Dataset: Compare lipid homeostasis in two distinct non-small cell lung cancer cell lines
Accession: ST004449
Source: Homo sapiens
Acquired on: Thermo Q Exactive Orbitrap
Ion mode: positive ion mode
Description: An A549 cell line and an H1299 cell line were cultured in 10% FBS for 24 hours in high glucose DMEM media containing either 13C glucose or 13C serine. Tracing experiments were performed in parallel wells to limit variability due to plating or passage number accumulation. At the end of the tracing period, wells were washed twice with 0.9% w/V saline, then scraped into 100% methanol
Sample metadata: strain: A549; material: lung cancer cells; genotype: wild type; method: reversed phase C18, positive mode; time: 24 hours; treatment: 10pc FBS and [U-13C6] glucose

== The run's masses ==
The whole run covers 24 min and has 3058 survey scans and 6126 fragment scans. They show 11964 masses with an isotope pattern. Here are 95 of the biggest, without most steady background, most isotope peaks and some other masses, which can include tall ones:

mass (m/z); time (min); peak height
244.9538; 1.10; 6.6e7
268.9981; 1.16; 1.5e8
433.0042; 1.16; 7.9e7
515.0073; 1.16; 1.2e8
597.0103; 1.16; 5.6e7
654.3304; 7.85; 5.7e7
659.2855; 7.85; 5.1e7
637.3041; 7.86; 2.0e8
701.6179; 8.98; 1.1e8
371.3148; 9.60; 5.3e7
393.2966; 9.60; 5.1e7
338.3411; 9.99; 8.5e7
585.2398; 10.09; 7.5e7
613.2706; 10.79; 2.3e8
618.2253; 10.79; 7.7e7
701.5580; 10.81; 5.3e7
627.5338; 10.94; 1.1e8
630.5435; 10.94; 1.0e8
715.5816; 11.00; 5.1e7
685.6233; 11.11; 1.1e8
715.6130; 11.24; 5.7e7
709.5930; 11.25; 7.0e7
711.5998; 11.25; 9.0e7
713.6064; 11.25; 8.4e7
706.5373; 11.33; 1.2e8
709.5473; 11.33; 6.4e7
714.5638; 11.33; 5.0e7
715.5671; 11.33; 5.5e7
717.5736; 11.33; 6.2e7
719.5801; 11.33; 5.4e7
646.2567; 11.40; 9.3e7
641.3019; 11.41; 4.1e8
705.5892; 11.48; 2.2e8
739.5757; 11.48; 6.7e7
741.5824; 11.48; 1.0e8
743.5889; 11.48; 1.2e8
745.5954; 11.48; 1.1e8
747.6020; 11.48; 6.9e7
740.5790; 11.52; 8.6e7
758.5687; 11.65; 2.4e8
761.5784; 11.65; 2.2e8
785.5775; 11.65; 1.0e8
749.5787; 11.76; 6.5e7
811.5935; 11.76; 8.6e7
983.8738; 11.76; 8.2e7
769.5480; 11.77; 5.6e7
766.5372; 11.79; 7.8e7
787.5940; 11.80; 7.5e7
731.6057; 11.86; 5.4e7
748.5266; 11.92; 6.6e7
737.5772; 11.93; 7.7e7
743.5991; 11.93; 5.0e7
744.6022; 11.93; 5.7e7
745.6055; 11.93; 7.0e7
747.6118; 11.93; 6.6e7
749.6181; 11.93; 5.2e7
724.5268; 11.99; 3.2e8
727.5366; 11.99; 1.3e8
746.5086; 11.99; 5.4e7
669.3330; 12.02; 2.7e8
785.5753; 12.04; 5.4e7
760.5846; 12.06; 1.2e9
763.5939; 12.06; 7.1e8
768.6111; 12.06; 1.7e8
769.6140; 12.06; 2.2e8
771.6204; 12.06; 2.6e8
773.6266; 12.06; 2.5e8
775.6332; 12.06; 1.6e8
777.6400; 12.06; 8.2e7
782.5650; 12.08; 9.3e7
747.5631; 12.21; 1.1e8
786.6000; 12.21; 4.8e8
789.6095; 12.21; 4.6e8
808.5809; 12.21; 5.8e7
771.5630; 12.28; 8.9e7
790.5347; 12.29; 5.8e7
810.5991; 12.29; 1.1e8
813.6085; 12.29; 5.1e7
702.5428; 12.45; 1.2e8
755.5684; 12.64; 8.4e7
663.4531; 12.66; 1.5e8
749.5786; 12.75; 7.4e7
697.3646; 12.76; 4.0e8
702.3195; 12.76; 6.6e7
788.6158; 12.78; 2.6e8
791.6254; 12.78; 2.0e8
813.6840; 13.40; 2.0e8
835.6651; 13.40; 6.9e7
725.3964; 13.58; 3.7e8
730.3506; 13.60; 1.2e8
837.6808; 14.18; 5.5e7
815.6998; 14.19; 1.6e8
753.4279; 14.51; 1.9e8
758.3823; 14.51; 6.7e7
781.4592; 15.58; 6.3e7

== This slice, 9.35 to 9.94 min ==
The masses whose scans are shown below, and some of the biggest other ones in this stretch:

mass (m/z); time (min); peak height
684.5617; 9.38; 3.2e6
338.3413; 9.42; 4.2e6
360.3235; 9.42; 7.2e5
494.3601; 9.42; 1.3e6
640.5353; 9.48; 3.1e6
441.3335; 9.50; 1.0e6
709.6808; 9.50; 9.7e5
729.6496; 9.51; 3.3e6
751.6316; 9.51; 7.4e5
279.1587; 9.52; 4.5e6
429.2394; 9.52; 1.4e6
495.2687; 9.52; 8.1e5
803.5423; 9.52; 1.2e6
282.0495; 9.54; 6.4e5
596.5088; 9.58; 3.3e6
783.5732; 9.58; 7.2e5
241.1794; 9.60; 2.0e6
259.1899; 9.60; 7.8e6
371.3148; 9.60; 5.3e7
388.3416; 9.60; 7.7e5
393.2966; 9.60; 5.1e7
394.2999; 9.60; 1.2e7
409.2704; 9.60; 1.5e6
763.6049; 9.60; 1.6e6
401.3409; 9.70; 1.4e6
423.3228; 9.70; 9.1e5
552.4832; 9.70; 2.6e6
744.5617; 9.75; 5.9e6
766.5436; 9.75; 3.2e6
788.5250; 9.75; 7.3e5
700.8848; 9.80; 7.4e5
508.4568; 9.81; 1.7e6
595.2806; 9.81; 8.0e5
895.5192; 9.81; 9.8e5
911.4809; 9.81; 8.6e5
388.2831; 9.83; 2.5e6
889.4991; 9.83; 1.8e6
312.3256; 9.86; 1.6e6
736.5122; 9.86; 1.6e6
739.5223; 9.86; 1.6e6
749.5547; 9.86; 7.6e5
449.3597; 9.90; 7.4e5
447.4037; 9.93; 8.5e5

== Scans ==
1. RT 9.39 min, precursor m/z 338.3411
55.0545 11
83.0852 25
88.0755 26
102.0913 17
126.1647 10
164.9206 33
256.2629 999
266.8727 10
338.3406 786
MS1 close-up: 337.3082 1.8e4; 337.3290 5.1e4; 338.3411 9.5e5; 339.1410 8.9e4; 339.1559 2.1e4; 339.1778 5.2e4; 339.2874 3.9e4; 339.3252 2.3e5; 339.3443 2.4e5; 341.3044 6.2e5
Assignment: [M+H]+ of C22H43NO; probably N-cyclohexylhexadecanamide, CCCCCCCCCCCCCCCC(=O)NC1CCCCC1 or a near isomer. Estimated probability 0.74.
Annotated peaks:
- 338.3406 = C22H44NO+ (precursor)
- 256.2629 = C16H34NO+

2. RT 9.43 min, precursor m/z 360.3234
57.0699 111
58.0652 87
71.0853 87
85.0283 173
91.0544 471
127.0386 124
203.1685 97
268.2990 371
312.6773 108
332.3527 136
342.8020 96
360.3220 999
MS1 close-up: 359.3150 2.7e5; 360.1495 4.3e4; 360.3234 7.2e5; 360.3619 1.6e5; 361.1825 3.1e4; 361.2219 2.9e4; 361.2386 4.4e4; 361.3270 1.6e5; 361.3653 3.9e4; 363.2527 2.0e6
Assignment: Comes out with scan 1, and together they fit one molecule, C22H43NO, as [M+H]+ there and [M+Na]+ here. [M+Na]+ of C22H43NO; probably N-cyclohexylhexadecanamide, CCCCCCCCCCCCCCCC(=O)NC1CCCCC1 or a near isomer. This ion alone may not settle the call. Estimated probability 0.70.
Annotated peaks:
- 360.3220 = C22H43NNaO+ (precursor)
- 268.2990 = C18H38N+
- 91.0544 = C7H7+
- 71.0853 = C5H11+
- 58.0652 = C3H8N+
- 57.0699 = C4H9+

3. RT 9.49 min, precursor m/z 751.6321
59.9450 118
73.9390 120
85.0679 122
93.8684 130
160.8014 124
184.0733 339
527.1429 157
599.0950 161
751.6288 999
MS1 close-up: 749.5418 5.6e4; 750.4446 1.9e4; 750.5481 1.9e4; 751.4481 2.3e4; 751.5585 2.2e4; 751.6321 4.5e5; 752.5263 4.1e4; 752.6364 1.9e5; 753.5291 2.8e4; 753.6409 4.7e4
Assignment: Tentative composition C41H88N2O7P+.

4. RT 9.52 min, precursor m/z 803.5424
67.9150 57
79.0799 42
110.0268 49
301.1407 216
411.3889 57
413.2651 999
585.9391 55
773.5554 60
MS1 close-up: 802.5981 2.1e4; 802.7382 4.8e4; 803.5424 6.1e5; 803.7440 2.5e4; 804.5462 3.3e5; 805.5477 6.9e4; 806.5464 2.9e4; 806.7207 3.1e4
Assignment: Tentative composition C48H76NaO8+. Estimated probability 0.71.
Annotated peaks:
- 413.2651 = C24H38NaO4+
- 301.1407 = C16H22NaO4+

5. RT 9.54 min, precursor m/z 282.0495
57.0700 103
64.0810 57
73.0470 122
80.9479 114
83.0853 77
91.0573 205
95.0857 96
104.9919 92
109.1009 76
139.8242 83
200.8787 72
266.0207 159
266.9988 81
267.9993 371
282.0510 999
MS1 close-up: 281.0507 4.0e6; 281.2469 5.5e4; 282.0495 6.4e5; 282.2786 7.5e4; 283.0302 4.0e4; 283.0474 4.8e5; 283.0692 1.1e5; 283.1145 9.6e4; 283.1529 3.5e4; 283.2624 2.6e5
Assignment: Low-mass fragments fit 57.0700 C4H9+.

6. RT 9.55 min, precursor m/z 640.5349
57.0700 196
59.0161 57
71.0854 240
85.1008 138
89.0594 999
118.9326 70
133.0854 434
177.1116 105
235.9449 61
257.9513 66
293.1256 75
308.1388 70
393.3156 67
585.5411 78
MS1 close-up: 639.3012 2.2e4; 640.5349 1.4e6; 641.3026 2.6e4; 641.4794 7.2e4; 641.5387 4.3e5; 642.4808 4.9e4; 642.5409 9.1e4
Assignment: [M+NH4]+ of C34H70O9; a weak lead is CCCCCCCCCCCCCCCCCCOCCOCCOCCOCCOCCOCCOCCOCCO or something close to it. Estimated probability 0.59.
Annotated peaks:
- 85.1008 = C6H13+
- 71.0854 = C5H11+
- 57.0700 = C4H9+

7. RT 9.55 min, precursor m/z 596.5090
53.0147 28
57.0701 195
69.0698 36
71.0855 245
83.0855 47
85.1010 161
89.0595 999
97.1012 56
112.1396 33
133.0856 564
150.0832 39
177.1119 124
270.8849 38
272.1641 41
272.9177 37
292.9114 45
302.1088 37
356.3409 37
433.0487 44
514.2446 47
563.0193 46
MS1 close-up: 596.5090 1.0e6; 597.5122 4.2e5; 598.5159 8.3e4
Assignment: Likely formula C32H66O8 ([M+NH4]+, ion C32H70NO8+). Estimated probability 0.83.
Annotated peaks:
- 97.1012 = C7H13+
- 85.1010 = C6H13+
- 83.0855 = C6H11+
- 71.0855 = C5H11+
- 57.0701 = C4H9+
Ranked candidates for C32H66O8 [M+NH4]+:
- CCCCCCCCCCCCCCCCCCOCCOCCOCCOCCOCCOCCOCCO (0.49)
- other (0.51)

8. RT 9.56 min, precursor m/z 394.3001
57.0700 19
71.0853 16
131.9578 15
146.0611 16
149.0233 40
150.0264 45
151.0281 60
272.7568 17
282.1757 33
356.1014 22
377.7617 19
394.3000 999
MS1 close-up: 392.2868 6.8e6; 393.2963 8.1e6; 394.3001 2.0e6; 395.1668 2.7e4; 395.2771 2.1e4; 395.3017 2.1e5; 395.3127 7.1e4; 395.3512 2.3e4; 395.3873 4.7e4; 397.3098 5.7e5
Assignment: Tentative composition C22H42NaO4+. What was isolated is the M+1 isotope of that ion.

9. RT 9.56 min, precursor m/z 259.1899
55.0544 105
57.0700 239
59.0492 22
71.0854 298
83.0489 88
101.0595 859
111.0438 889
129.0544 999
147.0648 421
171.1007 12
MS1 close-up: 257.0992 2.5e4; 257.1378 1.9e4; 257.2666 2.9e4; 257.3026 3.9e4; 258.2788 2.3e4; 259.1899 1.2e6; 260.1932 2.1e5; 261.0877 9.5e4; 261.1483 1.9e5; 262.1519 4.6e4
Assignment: [M+H]+ of C14H26O4; probably Mono(2-ethylhexyl) adipate, CCCCC(CC)COC(=O)CCCCC(=O)O or a near isomer. Estimated probability 0.83.
Annotated peaks:
- 147.0648 = C6H11O4+
- 129.0544 = C6H9O3+
- 111.0438 = C6H7O2+
- 101.0595 = C5H9O2+
- 83.0489 = C5H7O+
- 71.0854 = C5H11+
- 57.0700 = C4H9+
- 55.0544 = C4H7+
Ranked candidates for C14H26O4 [M+H]+:
- Mono(2-ethylhexyl) adipate, CCCCC(CC)COC(=O)CCCCC(=O)O (0.40)
- Diisobutyl adipate, CC(C)COC(=O)CCCCC(=O)OCC(C)C (0.04)
- other (0.56)

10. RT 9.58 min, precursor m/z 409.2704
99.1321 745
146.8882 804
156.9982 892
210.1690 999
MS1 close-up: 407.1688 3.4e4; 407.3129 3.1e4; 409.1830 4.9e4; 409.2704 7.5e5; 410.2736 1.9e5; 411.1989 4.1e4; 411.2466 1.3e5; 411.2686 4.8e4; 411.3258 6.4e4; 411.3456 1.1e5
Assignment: Composition C22H42KO4+; not identified further. This ion alone may not settle the call. Some main peaks are unassigned, so the spectrum may be mixed.

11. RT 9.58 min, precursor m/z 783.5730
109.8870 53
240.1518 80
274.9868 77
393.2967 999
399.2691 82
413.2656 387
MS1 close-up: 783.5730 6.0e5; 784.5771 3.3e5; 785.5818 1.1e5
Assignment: Likely formula C46H80O8 ([M+Na]+, ion C46H80NaO8+). A better scan would help confirm this. Estimated probability 0.77.
Annotated peaks:
- 413.2656 = C24H38NaO4+
- 393.2967 = C22H42NaO4+

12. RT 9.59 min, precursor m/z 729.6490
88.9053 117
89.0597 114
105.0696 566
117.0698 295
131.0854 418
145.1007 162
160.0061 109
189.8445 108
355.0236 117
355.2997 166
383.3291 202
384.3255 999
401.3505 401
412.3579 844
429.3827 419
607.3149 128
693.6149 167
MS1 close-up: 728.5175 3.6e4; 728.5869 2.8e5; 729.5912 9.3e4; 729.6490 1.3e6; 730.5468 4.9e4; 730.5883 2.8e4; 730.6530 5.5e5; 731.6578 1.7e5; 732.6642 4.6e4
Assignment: Formula candidates: C46H85N2O4+ 0.83. Top candidate: [M+H]+ of C46H84N2O4. Under C46H85N2O4+: assigned ions: 429.3827 C28H49N2O+, 412.3579 C28H46NO+, 401.3505 C26H45N2O+, 384.3255 C26H42NO+, 383.3291 C27H43O+, 355.2997 C25H39O+, 145.1007 C11H13+, 131.0854 C10H11+, 117.0698 C9H9+, 105.0696 C8H9+.

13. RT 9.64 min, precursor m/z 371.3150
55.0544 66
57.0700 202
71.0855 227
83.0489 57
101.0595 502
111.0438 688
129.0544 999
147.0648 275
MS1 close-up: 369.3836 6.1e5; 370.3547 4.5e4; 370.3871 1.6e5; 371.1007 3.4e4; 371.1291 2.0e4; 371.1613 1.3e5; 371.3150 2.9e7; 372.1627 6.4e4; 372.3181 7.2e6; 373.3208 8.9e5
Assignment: Appears at about the same time as scan 10, and the two masses fit one molecule, C22H42O4, as [M+K]+ there and [M+H]+ here. Neutral formula C22H42O4 ([M+H]+); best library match Di(2-ethylhexyl) adipate, SMILES CCCCC(CC)COC(=O)CCCCC(=O)OCC(CC)CCCC.
Annotated peaks:
- 147.0648 = C6H11O4+
- 129.0544 = C6H9O3+
- 111.0438 = C6H7O2+
- 101.0595 = C5H9O2+
- 83.0489 = C5H7O+
- 71.0855 = C5H11+
- 57.0700 = C4H9+
- 55.0544 = C4H7+

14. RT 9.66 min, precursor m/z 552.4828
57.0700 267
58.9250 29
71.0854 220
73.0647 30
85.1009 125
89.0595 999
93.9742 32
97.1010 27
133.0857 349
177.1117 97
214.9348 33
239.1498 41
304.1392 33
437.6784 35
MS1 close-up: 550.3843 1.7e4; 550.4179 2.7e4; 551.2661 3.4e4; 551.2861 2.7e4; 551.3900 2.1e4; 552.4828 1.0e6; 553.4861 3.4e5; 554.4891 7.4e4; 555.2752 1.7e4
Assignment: [M+NH4]+ of C30H62O7; a weak lead is CCCCCCCCCCCCCCCCCCOCCOCCOCCOCCOCCOCCO or something close to it. Estimated probability 0.65.
Annotated peaks:
- 85.1009 = C6H13+
- 71.0854 = C5H11+
- 57.0700 = C4H9+

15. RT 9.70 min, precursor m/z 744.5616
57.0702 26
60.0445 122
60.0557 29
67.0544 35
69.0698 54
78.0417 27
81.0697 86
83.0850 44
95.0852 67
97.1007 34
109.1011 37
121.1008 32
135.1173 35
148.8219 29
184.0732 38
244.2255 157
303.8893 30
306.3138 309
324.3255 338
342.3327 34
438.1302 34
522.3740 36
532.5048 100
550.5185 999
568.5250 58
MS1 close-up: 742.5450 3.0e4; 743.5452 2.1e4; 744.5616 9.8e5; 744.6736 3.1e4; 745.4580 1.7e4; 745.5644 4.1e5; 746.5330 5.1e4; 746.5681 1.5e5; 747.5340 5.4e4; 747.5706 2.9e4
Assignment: Likely formula C41H77NO10 ([M+H]+, ion C41H78NO10+). Estimated probability 0.91.
Annotated peaks:
- 550.5185 = C35H68NO3+
- 324.3255 = C21H42NO+
- 306.3138 = C21H40N+
- 95.0852 = C7H11+
- 83.0850 = C6H11+
- 81.0697 = C6H9+
- 69.0698 = C5H9+
- 60.0445 = C2H6NO+

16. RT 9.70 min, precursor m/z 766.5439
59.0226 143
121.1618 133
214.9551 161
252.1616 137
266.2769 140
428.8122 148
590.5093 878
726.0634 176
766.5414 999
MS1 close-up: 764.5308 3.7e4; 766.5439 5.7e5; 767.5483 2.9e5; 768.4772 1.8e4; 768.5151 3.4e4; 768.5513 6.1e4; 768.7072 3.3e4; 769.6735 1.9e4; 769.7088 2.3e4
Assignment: Appears at about the same time as scan 15, and the two masses fit one molecule, C41H77NO10, as [M+H]+ there and [M+Na]+ here. The ion is then C41H77NNaO10+.

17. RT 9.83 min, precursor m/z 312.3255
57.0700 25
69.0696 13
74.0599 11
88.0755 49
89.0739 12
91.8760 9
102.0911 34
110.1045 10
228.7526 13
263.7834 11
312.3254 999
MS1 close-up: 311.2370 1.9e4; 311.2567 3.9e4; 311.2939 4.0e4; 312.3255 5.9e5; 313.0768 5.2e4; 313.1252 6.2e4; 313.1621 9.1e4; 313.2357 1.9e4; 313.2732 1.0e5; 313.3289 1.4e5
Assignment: Likely formula C20H41NO ([M+H]+, ion C20H42NO+). Estimated probability 0.80.
Annotated peaks:
- 312.3254 = C20H42NO+ (precursor)
- 102.0911 = C5H12NO+
- 88.0755 = C4H10NO+
- 74.0599 = C3H8NO+
- 69.0696 = C5H9+
- 57.0700 = C4H9+
Ranked candidates for C20H41NO [M+H]+:
- Icosanamide, CCCCCCCCCCCCCCCCCCCC(N)=O (0.39)
- 4-hexadecylmorpholine, CCCCCCCCCCCCCCCCN1CCOCC1 (0.18)
- other (0.43)

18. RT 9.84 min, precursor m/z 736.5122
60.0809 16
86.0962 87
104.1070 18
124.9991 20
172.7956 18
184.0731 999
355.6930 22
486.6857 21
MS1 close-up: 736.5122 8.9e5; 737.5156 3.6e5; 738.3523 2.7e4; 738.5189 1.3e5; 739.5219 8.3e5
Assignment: Tentatively the lipid PC 30:1;O2 (C38H74NO10P, [M+H]+). Estimated probability 0.82.
Annotated peaks:
- 184.0731 = C5H15NO4P+
- 86.0962 = C5H12N+

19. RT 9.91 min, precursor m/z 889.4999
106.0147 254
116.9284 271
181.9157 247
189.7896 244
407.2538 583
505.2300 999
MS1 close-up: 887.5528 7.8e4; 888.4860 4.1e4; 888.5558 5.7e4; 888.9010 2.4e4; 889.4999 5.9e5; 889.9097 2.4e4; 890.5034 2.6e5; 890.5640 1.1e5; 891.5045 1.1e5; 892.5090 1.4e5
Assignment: Tentative composition C50H75NaO10P+. This ion alone may not settle the call. Estimated probability 0.80.
Annotated peaks:
- 505.2300 = C25H39NaO7P+

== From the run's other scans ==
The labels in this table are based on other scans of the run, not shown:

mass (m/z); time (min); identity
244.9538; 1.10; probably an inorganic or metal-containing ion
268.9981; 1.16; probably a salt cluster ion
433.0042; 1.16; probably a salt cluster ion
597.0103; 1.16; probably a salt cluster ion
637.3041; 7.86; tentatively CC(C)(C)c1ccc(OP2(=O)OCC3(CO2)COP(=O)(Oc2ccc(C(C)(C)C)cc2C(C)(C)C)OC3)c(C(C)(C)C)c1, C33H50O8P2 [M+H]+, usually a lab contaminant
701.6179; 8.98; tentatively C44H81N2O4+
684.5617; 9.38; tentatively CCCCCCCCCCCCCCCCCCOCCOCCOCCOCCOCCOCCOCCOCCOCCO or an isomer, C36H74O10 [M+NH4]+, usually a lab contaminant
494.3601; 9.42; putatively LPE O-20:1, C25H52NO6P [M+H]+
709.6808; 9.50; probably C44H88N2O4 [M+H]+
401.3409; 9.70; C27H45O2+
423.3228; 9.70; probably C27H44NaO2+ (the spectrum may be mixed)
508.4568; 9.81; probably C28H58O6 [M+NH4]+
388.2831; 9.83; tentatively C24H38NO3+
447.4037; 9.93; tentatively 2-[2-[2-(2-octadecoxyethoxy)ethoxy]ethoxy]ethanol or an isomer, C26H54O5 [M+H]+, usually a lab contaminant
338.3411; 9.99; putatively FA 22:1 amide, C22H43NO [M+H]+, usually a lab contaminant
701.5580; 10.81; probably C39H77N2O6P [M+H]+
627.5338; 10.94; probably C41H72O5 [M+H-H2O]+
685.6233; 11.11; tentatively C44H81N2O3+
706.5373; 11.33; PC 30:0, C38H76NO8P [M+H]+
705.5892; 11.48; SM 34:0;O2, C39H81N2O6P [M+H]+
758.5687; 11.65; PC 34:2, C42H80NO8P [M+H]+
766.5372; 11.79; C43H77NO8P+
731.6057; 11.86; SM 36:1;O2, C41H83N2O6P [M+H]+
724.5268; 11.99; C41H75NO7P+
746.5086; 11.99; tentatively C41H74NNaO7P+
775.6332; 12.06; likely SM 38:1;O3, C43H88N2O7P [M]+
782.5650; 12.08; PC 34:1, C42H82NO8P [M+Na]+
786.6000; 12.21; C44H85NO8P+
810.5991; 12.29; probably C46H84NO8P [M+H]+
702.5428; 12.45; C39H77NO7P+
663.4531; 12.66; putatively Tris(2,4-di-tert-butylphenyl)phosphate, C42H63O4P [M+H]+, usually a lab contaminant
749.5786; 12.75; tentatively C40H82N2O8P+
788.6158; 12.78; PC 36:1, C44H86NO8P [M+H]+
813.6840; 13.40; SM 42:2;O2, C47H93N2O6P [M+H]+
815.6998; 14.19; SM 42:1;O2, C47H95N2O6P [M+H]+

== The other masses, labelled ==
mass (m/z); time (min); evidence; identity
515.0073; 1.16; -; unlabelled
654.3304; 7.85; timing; probably [M+NH4]+ of the molecule that gives 637.3041 (C33H50O8P2), usually a lab contaminant
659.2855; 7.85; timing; probably [M+Na]+ of the molecule that gives 637.3041 (C33H50O8P2), usually a lab contaminant
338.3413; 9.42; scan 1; likely N-cyclohexylhexadecanamide or an isomer, C22H43NO [M+H]+, usually a lab contaminant
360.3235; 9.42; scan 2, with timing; probably [M+Na]+ of the molecule that gives 338.3413 (likely N-cyclohexylhexadecanamide or an isomer), usually a lab contaminant
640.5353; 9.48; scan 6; tentatively CCCCCCCCCCCCCCCCCCOCCOCCOCCOCCOCCOCCOCCOCCO or an isomer, C34H70O9 [M+NH4]+, usually a lab contaminant
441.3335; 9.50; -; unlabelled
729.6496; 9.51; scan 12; unlabelled
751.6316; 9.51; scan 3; tentatively C41H88N2O7P+
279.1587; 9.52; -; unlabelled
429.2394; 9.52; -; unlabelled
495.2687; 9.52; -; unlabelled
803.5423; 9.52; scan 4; tentatively C48H76NaO8+
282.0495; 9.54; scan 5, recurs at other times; unlabelled (perhaps background, or a peak's tail)
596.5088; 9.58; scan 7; probably C32H66O8 [M+NH4]+, in a PEG-type series, so probably a contaminant
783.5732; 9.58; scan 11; probably C46H80O8 [M+Na]+
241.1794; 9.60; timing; probably [M+H-H2O]+ of the molecule that gives 259.1899 (likely Mono(2-ethylhexyl) adipate or an isomer), usually a lab contaminant
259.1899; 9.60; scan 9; likely Mono(2-ethylhexyl) adipate or an isomer, C14H26O4 [M+H]+, usually a lab contaminant
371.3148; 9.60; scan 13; putatively Di(2-ethylhexyl) adipate, C22H42O4 [M+H]+, usually a lab contaminant
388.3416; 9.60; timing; probably [M+NH4]+ of the molecule that gives 371.3148 (putatively Di(2-ethylhexyl) adipate), usually a lab contaminant
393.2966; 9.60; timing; probably [M+Na]+ of the molecule that gives 371.3148 (putatively Di(2-ethylhexyl) adipate), usually a lab contaminant
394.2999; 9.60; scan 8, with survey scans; probably an isotope peak of 393.2966
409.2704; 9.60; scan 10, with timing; probably [M+K]+ of the molecule that gives 371.3148 (putatively Di(2-ethylhexyl) adipate), usually a lab contaminant
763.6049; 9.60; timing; probably [2M+Na]+ of the molecule that gives 371.3148 (putatively Di(2-ethylhexyl) adipate), usually a lab contaminant
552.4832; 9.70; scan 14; tentatively CCCCCCCCCCCCCCCCCCOCCOCCOCCOCCOCCOCCO or an isomer, C30H62O7 [M+NH4]+, usually a lab contaminant
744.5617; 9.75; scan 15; probably C41H77NO10 [M+H]+
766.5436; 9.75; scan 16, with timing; probably [M+Na]+ of the molecule that gives 744.5617 (C41H77NO10)
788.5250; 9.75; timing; probably [M+2Na-H]+ of the molecule that gives 744.5617 (C41H77NO10)
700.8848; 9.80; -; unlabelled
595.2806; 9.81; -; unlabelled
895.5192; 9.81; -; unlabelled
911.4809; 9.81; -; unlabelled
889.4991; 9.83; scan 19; tentatively C50H75NaO10P+
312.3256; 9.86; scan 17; probably C20H41NO [M+H]+
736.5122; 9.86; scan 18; tentatively PC 30:1;O2, C38H74NO10P [M+H]+
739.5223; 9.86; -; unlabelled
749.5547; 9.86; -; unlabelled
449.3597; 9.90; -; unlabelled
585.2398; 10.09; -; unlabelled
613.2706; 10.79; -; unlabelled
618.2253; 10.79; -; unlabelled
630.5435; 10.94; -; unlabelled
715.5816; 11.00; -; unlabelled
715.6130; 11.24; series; likely an ethoxylated polymer, one of a series 44.026 Da apart in neutral mass
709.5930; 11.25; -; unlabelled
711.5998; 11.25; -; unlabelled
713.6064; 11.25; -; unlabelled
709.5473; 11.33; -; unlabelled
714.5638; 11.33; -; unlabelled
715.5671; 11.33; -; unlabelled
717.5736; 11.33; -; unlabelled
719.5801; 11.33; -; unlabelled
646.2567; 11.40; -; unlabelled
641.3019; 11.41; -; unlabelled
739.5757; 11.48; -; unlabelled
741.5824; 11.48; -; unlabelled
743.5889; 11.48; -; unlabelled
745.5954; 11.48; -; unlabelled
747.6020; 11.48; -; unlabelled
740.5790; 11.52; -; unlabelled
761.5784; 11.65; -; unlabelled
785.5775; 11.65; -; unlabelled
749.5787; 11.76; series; likely an ethoxylated polymer, one of a series 44.026 Da apart in neutral mass
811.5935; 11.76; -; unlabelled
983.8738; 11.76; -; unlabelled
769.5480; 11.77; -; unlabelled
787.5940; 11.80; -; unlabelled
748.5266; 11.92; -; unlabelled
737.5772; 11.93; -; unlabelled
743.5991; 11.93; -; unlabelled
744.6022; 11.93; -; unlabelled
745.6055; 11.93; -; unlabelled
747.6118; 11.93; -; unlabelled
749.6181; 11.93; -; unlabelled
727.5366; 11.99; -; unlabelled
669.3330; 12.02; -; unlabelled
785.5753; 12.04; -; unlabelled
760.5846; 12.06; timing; probably [M+H]+ of the molecule that gives 782.5650 (PC 34:1)
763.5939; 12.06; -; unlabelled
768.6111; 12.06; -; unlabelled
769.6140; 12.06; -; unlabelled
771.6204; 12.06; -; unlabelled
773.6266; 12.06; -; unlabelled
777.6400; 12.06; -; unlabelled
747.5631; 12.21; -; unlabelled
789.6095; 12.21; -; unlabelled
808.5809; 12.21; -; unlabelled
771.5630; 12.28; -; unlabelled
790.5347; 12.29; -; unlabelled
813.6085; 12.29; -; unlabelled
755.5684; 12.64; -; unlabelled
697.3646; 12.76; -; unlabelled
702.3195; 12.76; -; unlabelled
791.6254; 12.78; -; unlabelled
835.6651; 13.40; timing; probably [M+Na]+ of the molecule that gives 813.6840 (SM 42:2;O2)
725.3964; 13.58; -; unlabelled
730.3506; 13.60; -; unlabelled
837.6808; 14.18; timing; probably [M+Na]+ of the molecule that gives 815.6998 (SM 42:1;O2)
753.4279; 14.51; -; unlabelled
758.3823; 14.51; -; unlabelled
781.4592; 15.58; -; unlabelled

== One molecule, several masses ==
- At 7.86 min, 3 masses probably come from one molecule, tentatively CC(C)(C)c1ccc(OP2(=O)OCC3(CO2)COP(=O)(Oc2ccc(C(C)(C)C)cc2C(C)(C)C)OC3)c(C(C)(C)C)c1 (C33H50O8P2), usually a lab contaminant: 637.3041 [M+H]+, 659.2855 [M+Na]+ and 654.3304 [M+NH4]+.
- At 9.42 min, 2 masses probably come from one molecule, likely N-cyclohexylhexadecanamide or an isomer (C22H43NO), usually a lab contaminant: 338.3413 [M+H]+ and 360.3235 [M+Na]+.
- At 9.60 min, 5 masses probably come from one molecule, putatively Di(2-ethylhexyl) adipate (C22H42O4), usually a lab contaminant: 371.3148 [M+H]+, 393.2966 [M+Na]+, 388.3416 [M+NH4]+, 409.2704 [M+K]+ and 763.6049 [2M+Na]+.
- At 9.60 min, 2 masses probably come from one molecule, likely Mono(2-ethylhexyl) adipate or an isomer (C14H26O4), usually a lab contaminant: 259.1899 [M+H]+ and 241.1794 [M+H-H2O]+.
- At 9.75 min, 3 masses probably come from one molecule, C41H77NO10: 744.5617 [M+H]+, 766.5436 [M+Na]+ and 788.5250 [M+2Na-H]+.
- At 12.08 min, 2 masses probably come from one molecule, PC 34:1 (C42H82NO8P): 782.5650 [M+Na]+ and 760.5846 [M+H]+.
- At 13.40 min, 2 masses probably come from one molecule, SM 42:2;O2 (C47H93N2O6P): 813.6840 [M+H]+ and 835.6651 [M+Na]+.
- At 14.19 min, 2 masses probably come from one molecule, SM 42:1;O2 (C47H95N2O6P): 815.6998 [M+H]+ and 837.6808 [M+Na]+.